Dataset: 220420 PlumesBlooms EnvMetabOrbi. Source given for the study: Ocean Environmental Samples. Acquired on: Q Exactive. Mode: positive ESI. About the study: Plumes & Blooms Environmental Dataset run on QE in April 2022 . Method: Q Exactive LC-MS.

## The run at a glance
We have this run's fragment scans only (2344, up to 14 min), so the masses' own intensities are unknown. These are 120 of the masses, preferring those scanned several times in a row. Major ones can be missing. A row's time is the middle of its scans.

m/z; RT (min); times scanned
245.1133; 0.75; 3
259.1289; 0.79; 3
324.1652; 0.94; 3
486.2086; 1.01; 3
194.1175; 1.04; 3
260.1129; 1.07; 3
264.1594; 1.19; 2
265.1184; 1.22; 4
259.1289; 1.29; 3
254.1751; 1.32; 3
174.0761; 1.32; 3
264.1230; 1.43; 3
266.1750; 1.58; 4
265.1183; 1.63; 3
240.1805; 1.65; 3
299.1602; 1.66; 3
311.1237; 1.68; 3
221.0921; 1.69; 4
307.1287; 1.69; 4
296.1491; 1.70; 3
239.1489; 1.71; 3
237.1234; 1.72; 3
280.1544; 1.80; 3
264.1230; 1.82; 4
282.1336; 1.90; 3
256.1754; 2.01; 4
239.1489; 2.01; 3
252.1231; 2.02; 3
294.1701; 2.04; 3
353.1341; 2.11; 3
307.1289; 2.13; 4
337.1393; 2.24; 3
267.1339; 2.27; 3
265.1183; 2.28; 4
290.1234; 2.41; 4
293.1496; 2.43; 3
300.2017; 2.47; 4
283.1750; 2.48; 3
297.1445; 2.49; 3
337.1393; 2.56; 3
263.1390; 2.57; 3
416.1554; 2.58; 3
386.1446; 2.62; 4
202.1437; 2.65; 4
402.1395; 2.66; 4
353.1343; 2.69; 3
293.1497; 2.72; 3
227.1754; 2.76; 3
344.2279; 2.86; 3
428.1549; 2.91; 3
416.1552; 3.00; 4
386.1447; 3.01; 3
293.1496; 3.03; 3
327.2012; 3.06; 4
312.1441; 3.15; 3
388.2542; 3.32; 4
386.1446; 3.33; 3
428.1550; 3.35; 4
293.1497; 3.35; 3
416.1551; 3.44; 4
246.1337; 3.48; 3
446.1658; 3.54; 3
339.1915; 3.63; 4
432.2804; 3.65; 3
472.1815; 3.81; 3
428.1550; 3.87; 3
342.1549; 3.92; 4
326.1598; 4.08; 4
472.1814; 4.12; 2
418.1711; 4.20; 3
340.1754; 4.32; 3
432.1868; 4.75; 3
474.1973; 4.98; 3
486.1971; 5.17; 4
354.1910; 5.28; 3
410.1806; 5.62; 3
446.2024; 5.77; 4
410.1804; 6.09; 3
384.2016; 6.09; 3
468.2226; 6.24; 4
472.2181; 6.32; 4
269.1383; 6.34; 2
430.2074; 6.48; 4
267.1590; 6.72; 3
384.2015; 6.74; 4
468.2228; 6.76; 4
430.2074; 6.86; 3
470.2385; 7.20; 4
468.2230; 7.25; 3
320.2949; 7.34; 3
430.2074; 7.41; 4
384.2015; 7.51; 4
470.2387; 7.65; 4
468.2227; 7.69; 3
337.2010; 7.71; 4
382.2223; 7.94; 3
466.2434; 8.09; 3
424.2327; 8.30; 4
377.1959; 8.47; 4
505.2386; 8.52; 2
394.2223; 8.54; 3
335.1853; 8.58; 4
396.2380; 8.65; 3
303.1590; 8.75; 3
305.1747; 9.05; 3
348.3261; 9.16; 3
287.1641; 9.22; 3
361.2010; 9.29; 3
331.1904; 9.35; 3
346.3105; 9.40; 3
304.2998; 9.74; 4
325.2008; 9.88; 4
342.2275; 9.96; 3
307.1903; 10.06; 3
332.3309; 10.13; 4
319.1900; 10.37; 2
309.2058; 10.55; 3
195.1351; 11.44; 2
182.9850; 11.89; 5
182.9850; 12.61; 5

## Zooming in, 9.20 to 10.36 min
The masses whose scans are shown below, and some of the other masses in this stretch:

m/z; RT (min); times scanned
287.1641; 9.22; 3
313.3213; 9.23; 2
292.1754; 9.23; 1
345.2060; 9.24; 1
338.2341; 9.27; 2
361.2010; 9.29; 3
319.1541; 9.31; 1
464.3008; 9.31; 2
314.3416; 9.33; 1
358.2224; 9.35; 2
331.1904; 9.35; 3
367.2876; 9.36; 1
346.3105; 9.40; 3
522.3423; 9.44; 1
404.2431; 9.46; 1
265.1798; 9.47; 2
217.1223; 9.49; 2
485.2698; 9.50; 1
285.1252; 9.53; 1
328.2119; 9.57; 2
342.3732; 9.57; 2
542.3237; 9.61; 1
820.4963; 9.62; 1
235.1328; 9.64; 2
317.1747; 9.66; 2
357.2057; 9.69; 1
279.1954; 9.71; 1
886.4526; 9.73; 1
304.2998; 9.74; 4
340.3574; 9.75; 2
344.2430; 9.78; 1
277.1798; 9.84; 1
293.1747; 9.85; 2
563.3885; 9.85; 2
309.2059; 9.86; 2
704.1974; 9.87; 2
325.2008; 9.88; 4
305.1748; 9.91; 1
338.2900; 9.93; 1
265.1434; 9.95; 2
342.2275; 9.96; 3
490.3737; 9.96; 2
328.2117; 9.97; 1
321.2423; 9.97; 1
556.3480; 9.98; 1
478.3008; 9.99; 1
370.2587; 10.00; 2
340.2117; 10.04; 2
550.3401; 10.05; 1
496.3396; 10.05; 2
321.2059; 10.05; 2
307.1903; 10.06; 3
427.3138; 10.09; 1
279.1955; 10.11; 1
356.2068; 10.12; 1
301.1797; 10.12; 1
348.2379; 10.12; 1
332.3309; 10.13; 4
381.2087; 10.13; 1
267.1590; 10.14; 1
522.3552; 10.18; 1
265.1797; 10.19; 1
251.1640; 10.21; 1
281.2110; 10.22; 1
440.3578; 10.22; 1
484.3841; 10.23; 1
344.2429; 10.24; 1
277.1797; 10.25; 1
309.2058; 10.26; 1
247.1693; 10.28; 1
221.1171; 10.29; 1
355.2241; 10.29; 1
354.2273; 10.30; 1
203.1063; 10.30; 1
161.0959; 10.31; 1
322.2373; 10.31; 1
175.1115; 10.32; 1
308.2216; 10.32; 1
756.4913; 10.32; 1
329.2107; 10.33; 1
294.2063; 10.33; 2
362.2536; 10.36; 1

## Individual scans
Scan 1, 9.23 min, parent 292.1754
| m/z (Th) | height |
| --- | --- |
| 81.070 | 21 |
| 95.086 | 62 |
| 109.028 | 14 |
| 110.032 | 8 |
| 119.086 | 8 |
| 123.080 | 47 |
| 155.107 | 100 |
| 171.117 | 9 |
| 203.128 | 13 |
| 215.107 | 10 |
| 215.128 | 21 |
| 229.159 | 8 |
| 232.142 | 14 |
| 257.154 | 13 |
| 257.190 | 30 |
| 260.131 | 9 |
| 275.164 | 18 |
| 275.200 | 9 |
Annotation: Ion formula probably C13H26NO6+. Confidence 0.70.
Peaks: 81.070 C6H9+; 95.086 C7H11+ loss of C6H15NO6; 109.028 C6H5O2+; 119.086 C9H11+; 123.080 C8H11O+; 155.107 C9H15O2+ loss of C4H11NO4; 203.128 C10H19O4+ loss of C3H7NO2; 215.128 C11H19O4+ loss of C2H7NO2

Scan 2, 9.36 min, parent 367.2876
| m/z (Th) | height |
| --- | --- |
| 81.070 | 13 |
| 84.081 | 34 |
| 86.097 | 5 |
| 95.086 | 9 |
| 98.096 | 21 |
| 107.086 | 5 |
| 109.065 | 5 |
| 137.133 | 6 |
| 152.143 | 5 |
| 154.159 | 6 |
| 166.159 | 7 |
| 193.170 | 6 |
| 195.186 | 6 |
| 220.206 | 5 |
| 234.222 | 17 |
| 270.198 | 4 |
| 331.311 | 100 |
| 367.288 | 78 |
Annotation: Precursor loses HCl to 331.311. Low-mass fragments fit 166.159 C11H20N+, 154.159 C10H20N+, 137.133 C10H17+, 109.065 C7H9O+, 107.086 C8H11+, 98.096 C6H12N+, 95.086 C7H11+, 86.097 C5H12N+, 84.081 C5H10N+, 81.070 C6H9+.

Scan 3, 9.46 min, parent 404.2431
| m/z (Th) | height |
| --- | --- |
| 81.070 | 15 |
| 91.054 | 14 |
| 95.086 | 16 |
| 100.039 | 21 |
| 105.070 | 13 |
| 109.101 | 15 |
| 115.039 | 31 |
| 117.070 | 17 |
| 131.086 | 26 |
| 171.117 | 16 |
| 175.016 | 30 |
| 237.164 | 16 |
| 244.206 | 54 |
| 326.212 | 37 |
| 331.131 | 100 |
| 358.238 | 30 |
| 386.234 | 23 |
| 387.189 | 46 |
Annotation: Likely formula C23H33NO5 ([M+H]+, ion C23H34NO5+). Confidence 0.93.
Peaks: 81.070 C6H9+; 91.054 C7H7+; 95.086 C7H11+; 100.039 C4H6NO2+; 105.070 C8H9+; 109.101 C8H13+; 115.039 C5H7O3+; 117.070 C9H9+; 131.086 C10H11+; 171.117 C13H15+; 237.164 C18H21+ loss of C5H13NO5; 244.206 C17H26N+ loss of C6H8O5; 326.212 C21H28NO2+ loss of C2H6O3; 358.238 C22H32NO3+ loss of CH2O2

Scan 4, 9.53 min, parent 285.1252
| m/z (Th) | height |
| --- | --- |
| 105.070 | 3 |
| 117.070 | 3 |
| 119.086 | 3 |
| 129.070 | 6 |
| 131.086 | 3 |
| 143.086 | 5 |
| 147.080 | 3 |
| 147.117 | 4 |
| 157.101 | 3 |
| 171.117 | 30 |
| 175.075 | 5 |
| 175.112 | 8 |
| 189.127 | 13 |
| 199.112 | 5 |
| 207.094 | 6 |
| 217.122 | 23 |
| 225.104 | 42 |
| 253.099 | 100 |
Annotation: Ion formula probably C15H22ClO3+. Confidence 0.64.
Peaks: 129.070 C10H9+; 143.086 C11H11+; 147.117 C11H15+ loss of C4H7ClO3; 171.117 C13H15+; 175.112 C12H15O+ loss of C3H7ClO2; 189.127 C13H17O+ loss of C2H5ClO2; 199.112 C14H15O+; 207.094 C13H16Cl+ loss of C2H6O3; 217.122 C14H17O2+; 225.104 C13H18ClO+ loss of C2H4O2; 253.099 C14H18ClO2+ loss of CH4O

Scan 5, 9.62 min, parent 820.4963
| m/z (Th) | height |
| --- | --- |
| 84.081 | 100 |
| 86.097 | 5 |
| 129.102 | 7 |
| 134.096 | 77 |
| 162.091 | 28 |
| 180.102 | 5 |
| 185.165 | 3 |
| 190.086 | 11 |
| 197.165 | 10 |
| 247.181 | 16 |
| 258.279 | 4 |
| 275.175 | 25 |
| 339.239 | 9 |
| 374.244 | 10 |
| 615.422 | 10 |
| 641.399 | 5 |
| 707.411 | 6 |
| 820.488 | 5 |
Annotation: Ion formula probably C44H66N7O8+. Confidence 0.53.
Peaks: 84.081 C5H10N+; 86.097 C5H12N+; 129.102 C6H13N2O+; 134.096 C9H12N+; 162.091 C10H12NO+; 180.102 C10H14NO2+; 190.086 C11H12NO2+; 197.165 C11H21N2O+; 247.181 C15H23N2O+; 258.279 C16H36NO+; 275.175 C16H23N2O2+; 374.244 C21H32N3O3+; 615.422 C33H55N6O5+; 707.411 C38H55N6O7+ loss of C6H11NO; 820.488 C44H66N7O8+ precursor

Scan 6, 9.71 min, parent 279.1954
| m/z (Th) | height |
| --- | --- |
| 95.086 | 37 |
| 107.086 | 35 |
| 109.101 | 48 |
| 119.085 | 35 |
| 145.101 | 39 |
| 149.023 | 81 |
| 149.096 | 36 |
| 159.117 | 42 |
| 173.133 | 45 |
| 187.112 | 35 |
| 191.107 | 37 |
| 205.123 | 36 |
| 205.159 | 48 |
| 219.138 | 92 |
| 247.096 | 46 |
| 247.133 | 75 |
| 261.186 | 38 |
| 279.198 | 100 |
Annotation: Precursor loses H2O to 261.186. Low-mass fragments fit 173.133 C13H17+, 159.117 C12H15+, 149.096 C10H13O+, 145.101 C11H13+, 119.085 C9H11+, 109.101 C8H13+, 107.086 C8H11+, 95.086 C7H11+.

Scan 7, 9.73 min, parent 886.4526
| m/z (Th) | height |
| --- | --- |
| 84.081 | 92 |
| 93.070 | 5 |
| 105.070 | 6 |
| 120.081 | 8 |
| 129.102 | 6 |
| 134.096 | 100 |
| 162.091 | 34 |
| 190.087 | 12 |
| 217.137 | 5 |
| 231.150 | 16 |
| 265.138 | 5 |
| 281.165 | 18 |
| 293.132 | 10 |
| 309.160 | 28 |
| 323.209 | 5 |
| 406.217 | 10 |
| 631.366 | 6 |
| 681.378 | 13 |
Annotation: Low-mass fragments fit 134.096 C9H12N+, 129.102 C6H13N2O+, 120.081 C8H10N+, 105.070 C8H9+, 84.081 C5H10N+.

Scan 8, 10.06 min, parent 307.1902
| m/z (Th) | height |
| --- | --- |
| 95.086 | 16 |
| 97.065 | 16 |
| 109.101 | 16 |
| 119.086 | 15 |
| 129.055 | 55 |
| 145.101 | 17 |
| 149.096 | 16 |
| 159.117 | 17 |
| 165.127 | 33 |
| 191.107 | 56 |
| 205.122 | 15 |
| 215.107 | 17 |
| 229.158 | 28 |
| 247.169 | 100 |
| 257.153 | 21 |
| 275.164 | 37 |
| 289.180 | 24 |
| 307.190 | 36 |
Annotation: Composition C18H27O4+; not identified further. Confidence 1.00.
Peaks: 95.086 C7H11+; 97.065 C6H9O+; 109.101 C8H13+ loss of C10H14O4; 119.086 C9H11+ loss of C9H16O4; 129.055 C6H9O3+ loss of C12H18O; 145.101 C11H13+ loss of C7H14O4; 149.096 C10H13O+ loss of C8H14O3; 159.117 C12H15+ loss of C6H12O4; 165.127 C11H17O+ loss of C7H10O3; 191.107 C12H15O2+ loss of C6H12O2; 205.122 C13H17O2+ loss of C5H10O2; 229.158 C16H21O+ loss of C2H6O3; 247.169 C16H23O2+ loss of C2H4O2; 257.153 C17H21O2+; 275.164 C17H23O3+ loss of CH4O; 289.180 C18H25O3+ loss of H2O; 307.190 C18H27O4+ precursor

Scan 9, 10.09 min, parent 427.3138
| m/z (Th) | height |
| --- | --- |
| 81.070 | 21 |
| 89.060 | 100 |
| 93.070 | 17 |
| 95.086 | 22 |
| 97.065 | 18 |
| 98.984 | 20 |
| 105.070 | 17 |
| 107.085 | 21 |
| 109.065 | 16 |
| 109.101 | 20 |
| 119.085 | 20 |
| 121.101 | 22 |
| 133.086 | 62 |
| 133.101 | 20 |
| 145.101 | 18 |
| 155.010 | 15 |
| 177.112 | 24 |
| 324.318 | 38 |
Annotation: Low-mass fragments fit 145.101 C11H13+, 133.101 C10H13+, 133.086 C6H13O3+, 121.101 C9H13+, 119.085 C9H11+, 109.101 C8H13+, 109.065 C7H9O+, 107.085 C8H11+, 105.070 C8H9+, 97.065 C6H9O+, 95.086 C7H11+, 93.070 C7H9+, 89.060 C4H9O2+, 81.070 C6H9+.

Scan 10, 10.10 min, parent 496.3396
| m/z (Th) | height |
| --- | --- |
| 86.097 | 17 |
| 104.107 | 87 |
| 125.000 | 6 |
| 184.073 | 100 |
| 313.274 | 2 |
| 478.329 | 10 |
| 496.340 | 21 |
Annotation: Level 3: LPC 16:0 | C24H50NO7P | [M+H]+. Branching and the place of the chain on the backbone are not determined.
Peaks: 86.097 C5H12N+; 104.107 C5H14NO+; 125.000 C2H6O4P+; 184.073 C5H15NO4P+; 478.329 C24H49NO6P+ loss of H2O; 496.340 C24H51NO7P+ precursor

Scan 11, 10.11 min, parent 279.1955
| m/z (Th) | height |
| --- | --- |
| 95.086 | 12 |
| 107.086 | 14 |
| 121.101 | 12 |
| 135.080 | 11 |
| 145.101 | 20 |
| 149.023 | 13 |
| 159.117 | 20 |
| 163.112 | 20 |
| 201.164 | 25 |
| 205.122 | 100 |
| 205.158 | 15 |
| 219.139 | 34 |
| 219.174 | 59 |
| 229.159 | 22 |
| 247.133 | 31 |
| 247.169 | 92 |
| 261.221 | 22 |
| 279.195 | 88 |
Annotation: Composition C17H27O3+; not identified further. Confidence 1.00.
Peaks: 95.086 C7H11+ loss of C10H16O3; 107.086 C8H11+ loss of C9H16O3; 121.101 C9H13+ loss of C8H14O3; 135.080 C9H11O+ loss of C8H16O2; 145.101 C11H13+ loss of C6H14O3; 159.117 C12H15+ loss of C5H12O3; 163.112 C11H15O+ loss of C6H12O2; 201.164 C15H21+ loss of C2H6O3; 205.122 C13H17O2+ loss of C4H10O; 205.158 C14H21O+ loss of C3H6O2; 219.139 C14H19O2+ loss of C3H8O; 219.174 C15H23O+ loss of C2H4O2; 229.159 C16H21O+; 247.169 C16H23O2+ loss of CH4O; 279.195 C17H27O3+ precursor

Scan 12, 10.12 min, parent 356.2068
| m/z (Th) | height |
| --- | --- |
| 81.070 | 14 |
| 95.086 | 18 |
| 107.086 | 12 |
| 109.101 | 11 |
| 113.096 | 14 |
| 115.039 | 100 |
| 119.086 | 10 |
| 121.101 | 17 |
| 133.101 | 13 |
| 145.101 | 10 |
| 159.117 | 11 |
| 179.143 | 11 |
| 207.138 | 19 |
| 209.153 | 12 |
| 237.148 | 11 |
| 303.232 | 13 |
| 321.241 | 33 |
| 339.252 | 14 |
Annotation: Likely formula C18H26O6 ([M+NH4]+, ion C18H30NO6+). Confidence 0.91.
Peaks: 81.070 C6H9+; 95.086 C7H11+; 107.086 C8H11+; 109.101 C8H13+; 113.096 C7H13O+; 115.039 C5H7O3+; 119.086 C9H11+; 121.101 C9H13+; 133.101 C10H13+; 145.101 C11H13+; 159.117 C12H15+ loss of C6H15NO6; 179.143 C12H19O+ loss of C6H11NO5; 207.138 C13H19O2+ loss of C5H11NO4; 209.153 C13H21O2+ loss of C5H9NO4

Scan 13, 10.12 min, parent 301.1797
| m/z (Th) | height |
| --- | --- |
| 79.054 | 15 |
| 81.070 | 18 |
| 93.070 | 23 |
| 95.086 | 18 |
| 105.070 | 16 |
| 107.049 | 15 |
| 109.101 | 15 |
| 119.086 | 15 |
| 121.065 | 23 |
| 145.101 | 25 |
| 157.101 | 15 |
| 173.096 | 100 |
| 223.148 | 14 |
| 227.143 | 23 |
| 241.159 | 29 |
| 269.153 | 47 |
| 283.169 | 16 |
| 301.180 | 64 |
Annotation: Composition C19H25O3+; not identified further. Confidence 1.00.
Peaks: 79.054 C6H7+; 81.070 C6H9+; 93.070 C7H9+; 95.086 C7H11+; 105.070 C8H9+ loss of C11H16O3; 107.049 C7H7O+ loss of C12H18O2; 109.101 C8H13+ loss of C11H12O3; 119.086 C9H11+ loss of C10H14O3; 121.065 C8H9O+ loss of C11H16O2; 145.101 C11H13+ loss of C8H12O3; 157.101 C12H13+ loss of C7H12O3; 173.096 C12H13O+ loss of C7H12O2; 223.148 C17H19+ loss of C2H6O3; 227.143 C16H19O+ loss of C3H6O2; 241.159 C17H21O+ loss of C2H4O2; 269.153 C18H21O2+ loss of CH4O; 283.169 C19H23O2+ loss of H2O; 301.180 C19H25O3+ precursor

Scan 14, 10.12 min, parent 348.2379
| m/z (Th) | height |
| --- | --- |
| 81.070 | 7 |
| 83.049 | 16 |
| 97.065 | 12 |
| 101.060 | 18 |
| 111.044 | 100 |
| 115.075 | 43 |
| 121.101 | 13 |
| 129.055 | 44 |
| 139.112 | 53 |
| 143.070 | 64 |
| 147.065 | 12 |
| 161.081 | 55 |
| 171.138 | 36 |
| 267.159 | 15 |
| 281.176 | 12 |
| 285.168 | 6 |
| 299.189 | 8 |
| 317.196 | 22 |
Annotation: Likely formula C17H30O6 ([M+NH4]+, ion C17H34NO6+). Confidence 1.00. Class: Fatty Acyls.
Peaks: 81.070 C6H9+; 83.049 C5H7O+; 97.065 C6H9O+; 101.060 C5H9O2+; 111.044 C6H7O2+; 115.075 C6H11O2+; 121.101 C9H13+; 129.055 C6H9O3+; 139.112 C9H15O+; 143.070 C7H11O3+; 147.065 C6H11O4+; 161.081 C7H13O4+ loss of C10H21NO2; 171.138 C10H19O2+ loss of C7H15NO4; 267.159 C15H23O4+; 281.176 C16H25O4+; 317.196 C16H29O6+ loss of CH5N

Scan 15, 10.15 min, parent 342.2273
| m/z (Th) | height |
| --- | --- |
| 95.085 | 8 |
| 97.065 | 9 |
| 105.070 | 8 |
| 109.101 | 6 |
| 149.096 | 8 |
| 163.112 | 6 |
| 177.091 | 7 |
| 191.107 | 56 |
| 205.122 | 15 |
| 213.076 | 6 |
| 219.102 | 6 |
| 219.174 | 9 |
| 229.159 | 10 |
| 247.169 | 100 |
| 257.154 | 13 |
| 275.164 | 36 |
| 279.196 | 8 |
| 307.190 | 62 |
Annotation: Likely formula C18H28O5 ([M+NH4]+, ion C18H32NO5+). Confidence 0.97.
Peaks: 95.085 C7H11+; 97.065 C6H9O+; 105.070 C8H9+; 109.101 C8H13+; 149.096 C10H13O+ loss of C8H19NO4; 163.112 C11H15O+ loss of C7H17NO4; 177.091 C11H13O2+; 213.076 C10H13O5+ loss of C8H19N; 219.174 C15H23O+ loss of C3H9NO4; 229.159 C16H21O+; 247.169 C16H23O2+; 257.154 C17H21O2+; 275.164 C17H23O3+; 279.196 C17H27O3+ loss of CH5NO2; 307.190 C18H27O4+ loss of H2O + NH3

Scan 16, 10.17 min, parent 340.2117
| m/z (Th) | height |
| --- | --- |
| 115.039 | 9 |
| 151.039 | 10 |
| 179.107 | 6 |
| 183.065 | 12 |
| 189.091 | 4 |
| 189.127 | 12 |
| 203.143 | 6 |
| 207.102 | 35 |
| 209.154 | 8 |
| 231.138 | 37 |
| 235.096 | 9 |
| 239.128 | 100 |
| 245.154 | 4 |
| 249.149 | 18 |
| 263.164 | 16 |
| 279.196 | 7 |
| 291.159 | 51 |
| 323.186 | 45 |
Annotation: Likely formula C18H26O5 ([M+NH4]+, ion C18H30NO5+). Confidence 0.99.
Peaks: 115.039 C5H7O3+; 151.039 C8H7O3+ loss of C10H23NO2; 179.107 C11H15O2+ loss of C7H15NO3; 183.065 C9H11O4+ loss of C9H19NO; 189.127 C13H17O+ loss of C5H13NO4; 203.143 C14H19O+ loss of C4H11NO4; 207.102 C12H15O3+ loss of C6H15NO2; 209.154 C13H21O2+ loss of C5H9NO3; 231.138 C15H19O2+; 239.128 C13H19O4+ loss of C5H11NO; 245.154 C16H21O2+; 249.149 C15H21O3+ loss of C3H9NO2; 263.164 C16H23O3+ loss of C2H7NO2; 279.196 C17H27O3+ loss of CH3NO2; 291.159 C17H23O4+; 323.186 C18H27O5+ loss of NH3

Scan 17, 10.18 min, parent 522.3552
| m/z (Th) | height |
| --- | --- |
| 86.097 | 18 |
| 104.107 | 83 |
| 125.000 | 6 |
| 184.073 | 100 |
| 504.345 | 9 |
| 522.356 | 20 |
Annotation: lysophosphatidylcholine; LPC 18:1; C26H52NO7P; [M+H]+.
Peaks: 86.097 C5H12N+; 104.107 C5H14NO+; 125.000 C2H6O4P+; 184.073 C5H15NO4P+; 504.345 C26H51NO6P+ loss of H2O; 522.356 C26H53NO7P+ precursor

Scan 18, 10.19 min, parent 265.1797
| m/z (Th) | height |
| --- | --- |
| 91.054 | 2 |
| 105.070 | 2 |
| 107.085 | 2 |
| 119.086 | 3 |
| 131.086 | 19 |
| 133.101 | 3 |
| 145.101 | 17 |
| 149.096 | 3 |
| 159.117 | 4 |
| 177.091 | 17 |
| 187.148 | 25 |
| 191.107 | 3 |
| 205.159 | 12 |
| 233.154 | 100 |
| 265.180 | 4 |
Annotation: Likely formula C16H24O3 ([M+H]+, ion C16H25O3+). Confidence 0.70.
Peaks: 131.086 C10H11+ loss of C6H14O3; 145.101 C11H13+ loss of C5H12O3; 177.091 C11H13O2+ loss of C5H12O; 187.148 C14H19+ loss of C2H6O3; 205.159 C14H21O+ loss of C2H4O2; 233.154 C15H21O2+ loss of CH4O; 265.180 C16H25O3+ precursor

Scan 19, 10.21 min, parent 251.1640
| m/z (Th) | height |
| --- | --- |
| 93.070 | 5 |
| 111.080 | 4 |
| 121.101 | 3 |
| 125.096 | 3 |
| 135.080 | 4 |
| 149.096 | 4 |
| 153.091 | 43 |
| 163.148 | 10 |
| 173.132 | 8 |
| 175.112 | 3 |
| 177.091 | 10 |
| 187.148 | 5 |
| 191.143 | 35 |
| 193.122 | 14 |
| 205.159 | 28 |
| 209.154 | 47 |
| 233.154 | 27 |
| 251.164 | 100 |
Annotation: Likely formula C15H22O3 ([M+H]+, ion C15H23O3+). Confidence 0.97.
Peaks: 93.070 C7H9+ loss of C8H14O3; 111.080 C7H11O+ loss of C8H12O2; 121.101 C9H13+ loss of C6H10O3; 125.096 C8H13O+ loss of C7H10O2; 135.080 C9H11O+ loss of C6H12O2; 149.096 C10H13O+ loss of C5H10O2; 153.091 C9H13O2+ loss of C6H10O; 163.148 C12H19+ loss of C3H4O3; 173.132 C13H17+ loss of C2H6O3; 175.112 C12H15O+ loss of C3H8O2; 177.091 C11H13O2+ loss of C4H10O; 187.148 C14H19+ loss of CH2O2 + H2O; 191.143 C13H19O+ loss of C2H4O2; 193.122 C12H17O2+ loss of C3H6O; 205.159 C14H21O+ loss of CH2O2; 209.154 C13H21O2+ loss of C2H2O; 233.154 C15H21O2+ loss of H2O; 251.164 C15H23O3+ precursor

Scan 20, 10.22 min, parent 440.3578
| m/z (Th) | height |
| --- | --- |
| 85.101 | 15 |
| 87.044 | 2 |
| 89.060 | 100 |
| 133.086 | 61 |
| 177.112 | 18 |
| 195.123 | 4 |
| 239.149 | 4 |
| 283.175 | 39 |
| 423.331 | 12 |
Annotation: Likely formula C22H46O7 ([M+NH4]+, ion C22H50NO7+). Confidence 0.99. Class: Organooxygen compounds.
Candidates for C22H46O7 [M+NH4]+, with the chance of each: 45% CCCCCCCCCCOCCOCCOCCOCCOCCOCCO; 6% CC(C)CCCCCCCOCCOCCOCCOCCOCCOCCO; 49% something else
Peaks: 85.101 C6H13+; 89.060 C4H9O2+; 133.086 C6H13O3+; 177.112 C8H17O4+; 195.123 C8H19O5+; 283.175 C12H27O7+ loss of C10H23N; 423.331 C22H47O7+ loss of NH3

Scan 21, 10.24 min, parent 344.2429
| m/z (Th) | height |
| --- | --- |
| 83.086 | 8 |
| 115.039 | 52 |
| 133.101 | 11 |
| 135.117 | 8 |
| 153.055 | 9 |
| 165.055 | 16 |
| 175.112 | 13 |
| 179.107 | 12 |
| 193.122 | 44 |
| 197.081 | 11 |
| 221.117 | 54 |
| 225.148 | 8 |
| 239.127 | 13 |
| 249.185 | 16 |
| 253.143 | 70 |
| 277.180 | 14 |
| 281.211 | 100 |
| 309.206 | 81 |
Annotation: Likely formula C18H30O5 ([M+NH4]+, ion C18H34NO5+). Confidence 0.98.
Peaks: 83.086 C6H11+; 115.039 C5H7O3+; 133.101 C10H13+; 135.117 C10H15+; 153.055 C8H9O3+; 165.055 C9H9O3+; 175.112 C12H15O+; 179.107 C11H15O2+; 225.148 C13H21O3+ loss of C5H13NO2; 249.185 C16H25O2+; 277.180 C17H25O3+; 281.211 C17H29O3+ loss of CH5NO2; 309.206 C18H29O4+ loss of H2O + NH3

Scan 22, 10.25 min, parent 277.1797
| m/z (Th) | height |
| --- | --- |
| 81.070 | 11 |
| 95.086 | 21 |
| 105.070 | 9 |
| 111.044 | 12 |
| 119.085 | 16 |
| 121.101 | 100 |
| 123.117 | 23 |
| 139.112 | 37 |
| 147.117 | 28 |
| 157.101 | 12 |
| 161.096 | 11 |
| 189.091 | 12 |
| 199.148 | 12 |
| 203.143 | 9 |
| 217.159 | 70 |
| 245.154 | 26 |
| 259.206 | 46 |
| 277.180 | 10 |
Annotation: Composition C17H25O3+; not identified further. Confidence 1.00.
Peaks: 81.070 C6H9+ loss of C11H16O3; 95.086 C7H11+ loss of C10H14O3; 105.070 C8H9+ loss of C9H16O3; 111.044 C6H7O2+ loss of C11H18O; 119.085 C9H11+ loss of C8H14O3; 121.101 C9H13+ loss of C8H12O3; 123.117 C9H15+ loss of C8H10O3; 139.112 C9H15O+ loss of C8H10O2; 147.117 C11H15+ loss of C6H10O3; 157.101 C12H13+ loss of C5H12O3; 161.096 C11H13O+ loss of C6H12O2; 189.091 C12H13O2+ loss of C5H12O; 199.148 C15H19+ loss of C2H6O3; 203.143 C14H19O+ loss of C3H6O2; 217.159 C15H21O+ loss of C2H4O2; 245.154 C16H21O2+ loss of CH4O; 277.180 C17H25O3+ precursor

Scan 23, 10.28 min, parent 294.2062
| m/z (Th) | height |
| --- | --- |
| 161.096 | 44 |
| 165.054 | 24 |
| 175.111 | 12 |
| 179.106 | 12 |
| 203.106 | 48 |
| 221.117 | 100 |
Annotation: Composition C17H28NO3+; not identified further. Confidence 1.00. Class: Benzene and substituted derivatives.
Peaks: 161.096 C11H13O+ loss of C6H15NO2; 165.054 C9H9O3+ loss of C8H19N; 175.111 C12H15O+ loss of C5H13NO2; 179.106 C11H15O2+ loss of C6H13NO; 221.117 C13H17O3+ loss of C4H11N

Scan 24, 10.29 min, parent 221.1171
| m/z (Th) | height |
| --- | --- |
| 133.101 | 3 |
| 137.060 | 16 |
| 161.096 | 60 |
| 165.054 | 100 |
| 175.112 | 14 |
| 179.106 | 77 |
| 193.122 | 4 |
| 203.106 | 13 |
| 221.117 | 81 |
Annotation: Composition C13H17O3+; not identified further. Confidence 1.00.
Peaks: 137.060 C8H9O2+ loss of C5H8O; 161.096 C11H13O+ loss of C2H4O2; 165.054 C9H9O3+ loss of C4H8; 175.112 C12H15O+ loss of CH2O2; 179.106 C11H15O2+ loss of C2H2O; 193.122 C12H17O2+ loss of CO; 203.106 C13H15O2+ loss of H2O; 221.117 C13H17O3+ precursor

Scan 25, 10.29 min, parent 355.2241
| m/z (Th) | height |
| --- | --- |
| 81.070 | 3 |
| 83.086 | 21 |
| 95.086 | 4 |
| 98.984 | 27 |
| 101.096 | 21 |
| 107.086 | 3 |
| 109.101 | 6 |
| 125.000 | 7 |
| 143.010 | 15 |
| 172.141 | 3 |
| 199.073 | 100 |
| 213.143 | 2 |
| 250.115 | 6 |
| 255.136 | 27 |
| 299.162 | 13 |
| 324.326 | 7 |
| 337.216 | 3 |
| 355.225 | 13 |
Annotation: Likely formula C16H35O6P ([M+H]+, ion C16H36O6P+). Confidence 0.98. Class: Organic phosphoric acids and derivatives.
Candidates for C16H35O6P [M+H]+, with the chance of each: 22% CCCCOCCOP(=O)(OCCCC)OCCOCCCC (in silico); 78% something else
Peaks: 83.086 C6H11+; 98.984 H4O4P+; 101.096 C6H13O+; 109.101 C8H13+; 125.000 C2H6O4P+; 143.010 C2H8O5P+; 199.073 C6H16O5P+ loss of C10H20O; 255.136 C10H24O5P+ loss of C6H12O; 299.162 C12H28O6P+ loss of C4H8; 355.225 C16H36O6P+ precursor

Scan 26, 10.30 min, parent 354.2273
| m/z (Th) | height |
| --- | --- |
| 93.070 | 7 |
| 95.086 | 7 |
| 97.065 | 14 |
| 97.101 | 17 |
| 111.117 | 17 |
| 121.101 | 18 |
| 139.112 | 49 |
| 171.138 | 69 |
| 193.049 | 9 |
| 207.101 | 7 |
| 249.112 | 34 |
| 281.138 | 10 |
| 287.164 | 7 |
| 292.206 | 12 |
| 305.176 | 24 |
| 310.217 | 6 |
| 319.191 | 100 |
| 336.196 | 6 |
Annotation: Likely formula C19H28O5 ([M+NH4]+, ion C19H32NO5+). Confidence 0.92.
Peaks: 93.070 C7H9+; 95.086 C7H11+; 97.065 C6H9O+; 97.101 C7H13+; 111.117 C8H15+; 121.101 C9H13+; 139.112 C9H15O+; 171.138 C10H19O2+ loss of C9H13NO3; 193.049 C10H9O4+; 207.101 C12H15O3+ loss of C7H17NO2; 281.138 C15H21O5+ loss of C4H11N; 287.164 C18H23O3+; 305.176 C18H25O4+; 319.191 C19H27O4+ loss of H2O + NH3

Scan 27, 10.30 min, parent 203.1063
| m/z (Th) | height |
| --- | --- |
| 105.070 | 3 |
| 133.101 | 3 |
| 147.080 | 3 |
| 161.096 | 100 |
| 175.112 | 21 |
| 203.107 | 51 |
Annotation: Composition C13H15O2+; not identified further. Confidence 1.00.
Peaks: 161.096 C11H13O+ loss of C2H2O; 175.112 C12H15O+ loss of CO; 203.107 C13H15O2+ precursor

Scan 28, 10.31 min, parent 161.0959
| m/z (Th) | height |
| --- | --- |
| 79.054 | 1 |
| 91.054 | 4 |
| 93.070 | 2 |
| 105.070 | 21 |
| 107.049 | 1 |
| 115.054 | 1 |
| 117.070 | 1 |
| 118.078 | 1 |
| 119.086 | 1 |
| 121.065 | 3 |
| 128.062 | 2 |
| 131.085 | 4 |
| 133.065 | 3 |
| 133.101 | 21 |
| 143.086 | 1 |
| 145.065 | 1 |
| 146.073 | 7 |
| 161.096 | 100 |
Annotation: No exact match. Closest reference: 4-Phenyl-3-buten-2-one, CC(=O)C=Cc1ccccc1 ([M+H]+ 147.0804), shifted by +14.0157 (+CH2). So [M+H]+ of C11H12O. Probably one more CH2 (methylated form or homolog); the site is not known. The link is tentative.
Peaks: 79.054 C6H7+ loss of C5H6O; 91.054 C7H7+ loss of C4H6O; 93.070 C7H9+ loss of C4H4O; 105.070 C8H9+ loss of C3H4O; 107.049 C7H7O+ loss of C4H6; 115.054 C9H7+ loss of C2H6O; 117.070 C9H9+ loss of C2H4O; 119.086 C9H11+ loss of C2H2O; 121.065 C8H9O+ loss of C3H4; 131.085 C10H11+ loss of CH2O; 133.101 C10H13+ loss of CO; 143.086 C11H11+ loss of H2O; 145.065 C10H9O+ loss of CH4; 146.073 C10H10O+•; 161.096 C11H13O+ precursor

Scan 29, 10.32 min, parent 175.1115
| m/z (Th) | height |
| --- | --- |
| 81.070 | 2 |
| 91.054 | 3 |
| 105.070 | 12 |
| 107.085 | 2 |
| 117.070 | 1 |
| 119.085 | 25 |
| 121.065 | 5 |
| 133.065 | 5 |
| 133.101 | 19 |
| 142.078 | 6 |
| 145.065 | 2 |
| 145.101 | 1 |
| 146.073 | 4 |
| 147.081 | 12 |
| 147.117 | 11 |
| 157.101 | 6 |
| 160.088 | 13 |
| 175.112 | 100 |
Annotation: Composition C12H15O+; not identified further. Confidence 1.00.
Peaks: 81.070 C6H9+ loss of C6H6O; 91.054 C7H7+ loss of C5H8O; 105.070 C8H9+ loss of C4H6O; 107.085 C8H11+ loss of C4H4O; 117.070 C9H9+ loss of C3H6O; 119.085 C9H11+ loss of C3H4O; 121.065 C8H9O+ loss of C4H6; 133.065 C9H9O+ loss of C3H6; 133.101 C10H13+ loss of C2H2O; 142.078 C11H10+•; 145.065 C10H9O+ loss of C2H6; 145.101 C11H13+ loss of CH2O; 146.073 C10H10O+•; 147.081 C10H11O+ loss of C2H4; 147.117 C11H15+ loss of CO; 157.101 C12H13+ loss of H2O; 160.088 C11H12O+•; 175.112 C12H15O+ precursor

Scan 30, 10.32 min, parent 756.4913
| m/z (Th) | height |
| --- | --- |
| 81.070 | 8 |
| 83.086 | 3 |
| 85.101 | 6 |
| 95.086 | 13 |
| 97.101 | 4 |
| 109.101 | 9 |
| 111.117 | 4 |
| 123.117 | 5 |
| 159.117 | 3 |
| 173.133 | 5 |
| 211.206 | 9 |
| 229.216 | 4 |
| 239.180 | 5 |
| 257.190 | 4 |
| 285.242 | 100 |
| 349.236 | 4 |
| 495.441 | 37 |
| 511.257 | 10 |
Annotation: Lipid: SQDG 14:0_14:0 (C37H70O12S, [M+NH4]+).
Peaks: 81.070 C6H9+; 85.101 C6H13+; 95.086 C7H11+; 97.101 C7H13+; 109.101 C8H13+; 111.117 C8H15+; 123.117 C9H15+; 173.133 C13H17+; 211.206 C14H27O+; 239.180 C18H23+; 257.190 C18H25O+; 285.242 C17H33O3+; 495.441 C31H59O4+; 511.257 C23H43O10S+

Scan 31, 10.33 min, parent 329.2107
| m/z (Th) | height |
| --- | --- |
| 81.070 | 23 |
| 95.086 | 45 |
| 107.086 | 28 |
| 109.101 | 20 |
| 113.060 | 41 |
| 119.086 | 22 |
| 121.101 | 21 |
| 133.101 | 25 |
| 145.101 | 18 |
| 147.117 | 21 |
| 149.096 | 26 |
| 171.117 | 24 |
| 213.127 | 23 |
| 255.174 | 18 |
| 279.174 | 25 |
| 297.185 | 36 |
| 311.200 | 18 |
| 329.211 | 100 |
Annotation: Composition C21H29O3+; not identified further. Confidence 1.00.
Peaks: 81.070 C6H9+; 95.086 C7H11+; 107.086 C8H11+; 109.101 C8H13+; 113.060 C6H9O2+; 119.086 C9H11+; 121.101 C9H13+; 133.101 C10H13+ loss of C11H16O3; 145.101 C11H13+ loss of C10H16O3; 147.117 C11H15+ loss of C10H14O3; 149.096 C10H13O+ loss of C11H16O2; 171.117 C13H15+ loss of C8H14O3; 213.127 C15H17O+ loss of C6H12O2; 255.174 C18H23O+ loss of C3H6O2; 279.174 C20H23O+; 297.185 C20H25O2+ loss of CH4O; 311.200 C21H27O2+ loss of H2O; 329.211 C21H29O3+ precursor

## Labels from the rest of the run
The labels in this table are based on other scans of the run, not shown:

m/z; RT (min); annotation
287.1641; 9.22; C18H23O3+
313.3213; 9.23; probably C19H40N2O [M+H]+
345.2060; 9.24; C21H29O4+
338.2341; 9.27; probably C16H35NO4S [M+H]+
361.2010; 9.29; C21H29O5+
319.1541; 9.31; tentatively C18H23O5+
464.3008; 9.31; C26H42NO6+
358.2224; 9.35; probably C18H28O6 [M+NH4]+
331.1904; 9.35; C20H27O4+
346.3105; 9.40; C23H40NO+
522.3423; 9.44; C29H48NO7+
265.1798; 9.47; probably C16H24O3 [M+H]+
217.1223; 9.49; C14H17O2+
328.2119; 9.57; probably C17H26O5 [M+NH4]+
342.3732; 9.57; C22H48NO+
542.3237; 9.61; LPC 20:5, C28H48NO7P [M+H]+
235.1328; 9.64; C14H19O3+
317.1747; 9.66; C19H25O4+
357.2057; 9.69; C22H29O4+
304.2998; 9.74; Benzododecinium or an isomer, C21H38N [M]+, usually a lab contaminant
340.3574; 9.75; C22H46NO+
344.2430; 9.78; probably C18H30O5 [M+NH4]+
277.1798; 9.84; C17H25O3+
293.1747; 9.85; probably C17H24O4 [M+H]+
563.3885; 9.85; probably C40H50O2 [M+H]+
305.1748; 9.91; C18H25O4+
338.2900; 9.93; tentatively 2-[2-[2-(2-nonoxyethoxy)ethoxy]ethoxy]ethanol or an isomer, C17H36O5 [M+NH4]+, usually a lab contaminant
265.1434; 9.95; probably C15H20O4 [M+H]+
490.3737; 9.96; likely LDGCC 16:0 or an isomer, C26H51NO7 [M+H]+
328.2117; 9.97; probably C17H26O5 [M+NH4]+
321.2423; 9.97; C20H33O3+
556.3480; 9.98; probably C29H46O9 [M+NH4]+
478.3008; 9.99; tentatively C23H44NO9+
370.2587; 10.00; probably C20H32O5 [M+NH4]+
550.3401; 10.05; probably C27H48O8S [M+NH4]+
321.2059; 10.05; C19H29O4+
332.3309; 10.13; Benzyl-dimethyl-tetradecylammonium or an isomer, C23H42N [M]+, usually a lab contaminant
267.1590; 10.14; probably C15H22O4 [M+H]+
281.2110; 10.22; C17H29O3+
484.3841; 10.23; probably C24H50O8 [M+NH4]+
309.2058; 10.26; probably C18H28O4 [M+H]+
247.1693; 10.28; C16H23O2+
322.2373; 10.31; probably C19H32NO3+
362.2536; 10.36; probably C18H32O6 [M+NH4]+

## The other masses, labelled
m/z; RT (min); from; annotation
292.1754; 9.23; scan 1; tentatively C13H26NO6+
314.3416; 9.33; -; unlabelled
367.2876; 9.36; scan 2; unlabelled
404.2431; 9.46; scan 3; probably C23H33NO5 [M+H]+
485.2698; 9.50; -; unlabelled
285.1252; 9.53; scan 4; tentatively C15H22ClO3+
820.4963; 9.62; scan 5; tentatively C44H66N7O8+
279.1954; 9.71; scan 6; unlabelled
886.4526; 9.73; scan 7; unlabelled
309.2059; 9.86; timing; probably [M+H-H2O]+ of the molecule that gives 344.2430 (C18H30O5)
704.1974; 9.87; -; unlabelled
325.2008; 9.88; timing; probably [M+H]+ of the molecule that gives 342.2275 (C18H28O5)
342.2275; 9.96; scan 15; probably C18H28O5 [M+NH4]+
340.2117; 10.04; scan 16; probably C18H26O5 [M+NH4]+
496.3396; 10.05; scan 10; LPC 16:0, C24H50NO7P [M+H]+
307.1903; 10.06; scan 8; C18H27O4+
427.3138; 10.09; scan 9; unlabelled
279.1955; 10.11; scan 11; C17H27O3+
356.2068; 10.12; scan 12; probably C18H26O6 [M+NH4]+
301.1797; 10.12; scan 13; C19H25O3+
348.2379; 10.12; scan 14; probably C17H30O6 [M+NH4]+
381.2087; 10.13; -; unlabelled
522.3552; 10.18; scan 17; LPC 18:1, C26H52NO7P [M+H]+
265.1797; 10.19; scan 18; probably C16H24O3 [M+H]+
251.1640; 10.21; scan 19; probably C15H22O3 [M+H]+
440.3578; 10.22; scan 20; probably C22H46O7 [M+NH4]+
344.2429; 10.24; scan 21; probably C18H30O5 [M+NH4]+
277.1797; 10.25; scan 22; C17H25O3+
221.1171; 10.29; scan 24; C13H17O3+
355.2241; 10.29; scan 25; probably C16H35O6P [M+H]+
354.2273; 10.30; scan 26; probably C19H28O5 [M+NH4]+
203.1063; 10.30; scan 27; C13H15O2+
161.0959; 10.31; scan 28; probably C11H12O [M+H]+
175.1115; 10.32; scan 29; C12H15O+
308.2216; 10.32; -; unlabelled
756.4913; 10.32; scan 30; SQDG 14:0_14:0, C37H70O12S [M+NH4]+
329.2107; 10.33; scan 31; C21H29O3+
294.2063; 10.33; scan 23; C17H28NO3+

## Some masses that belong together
- At 9.78 min, 2 masses probably come from one molecule, C18H30O5: 344.2430 [M+NH4]+ and 309.2059 [M+H-H2O]+.
- At 9.96 min, 2 masses probably come from one molecule, C18H28O5: 342.2275 [M+NH4]+ and 325.2008 [M+H]+.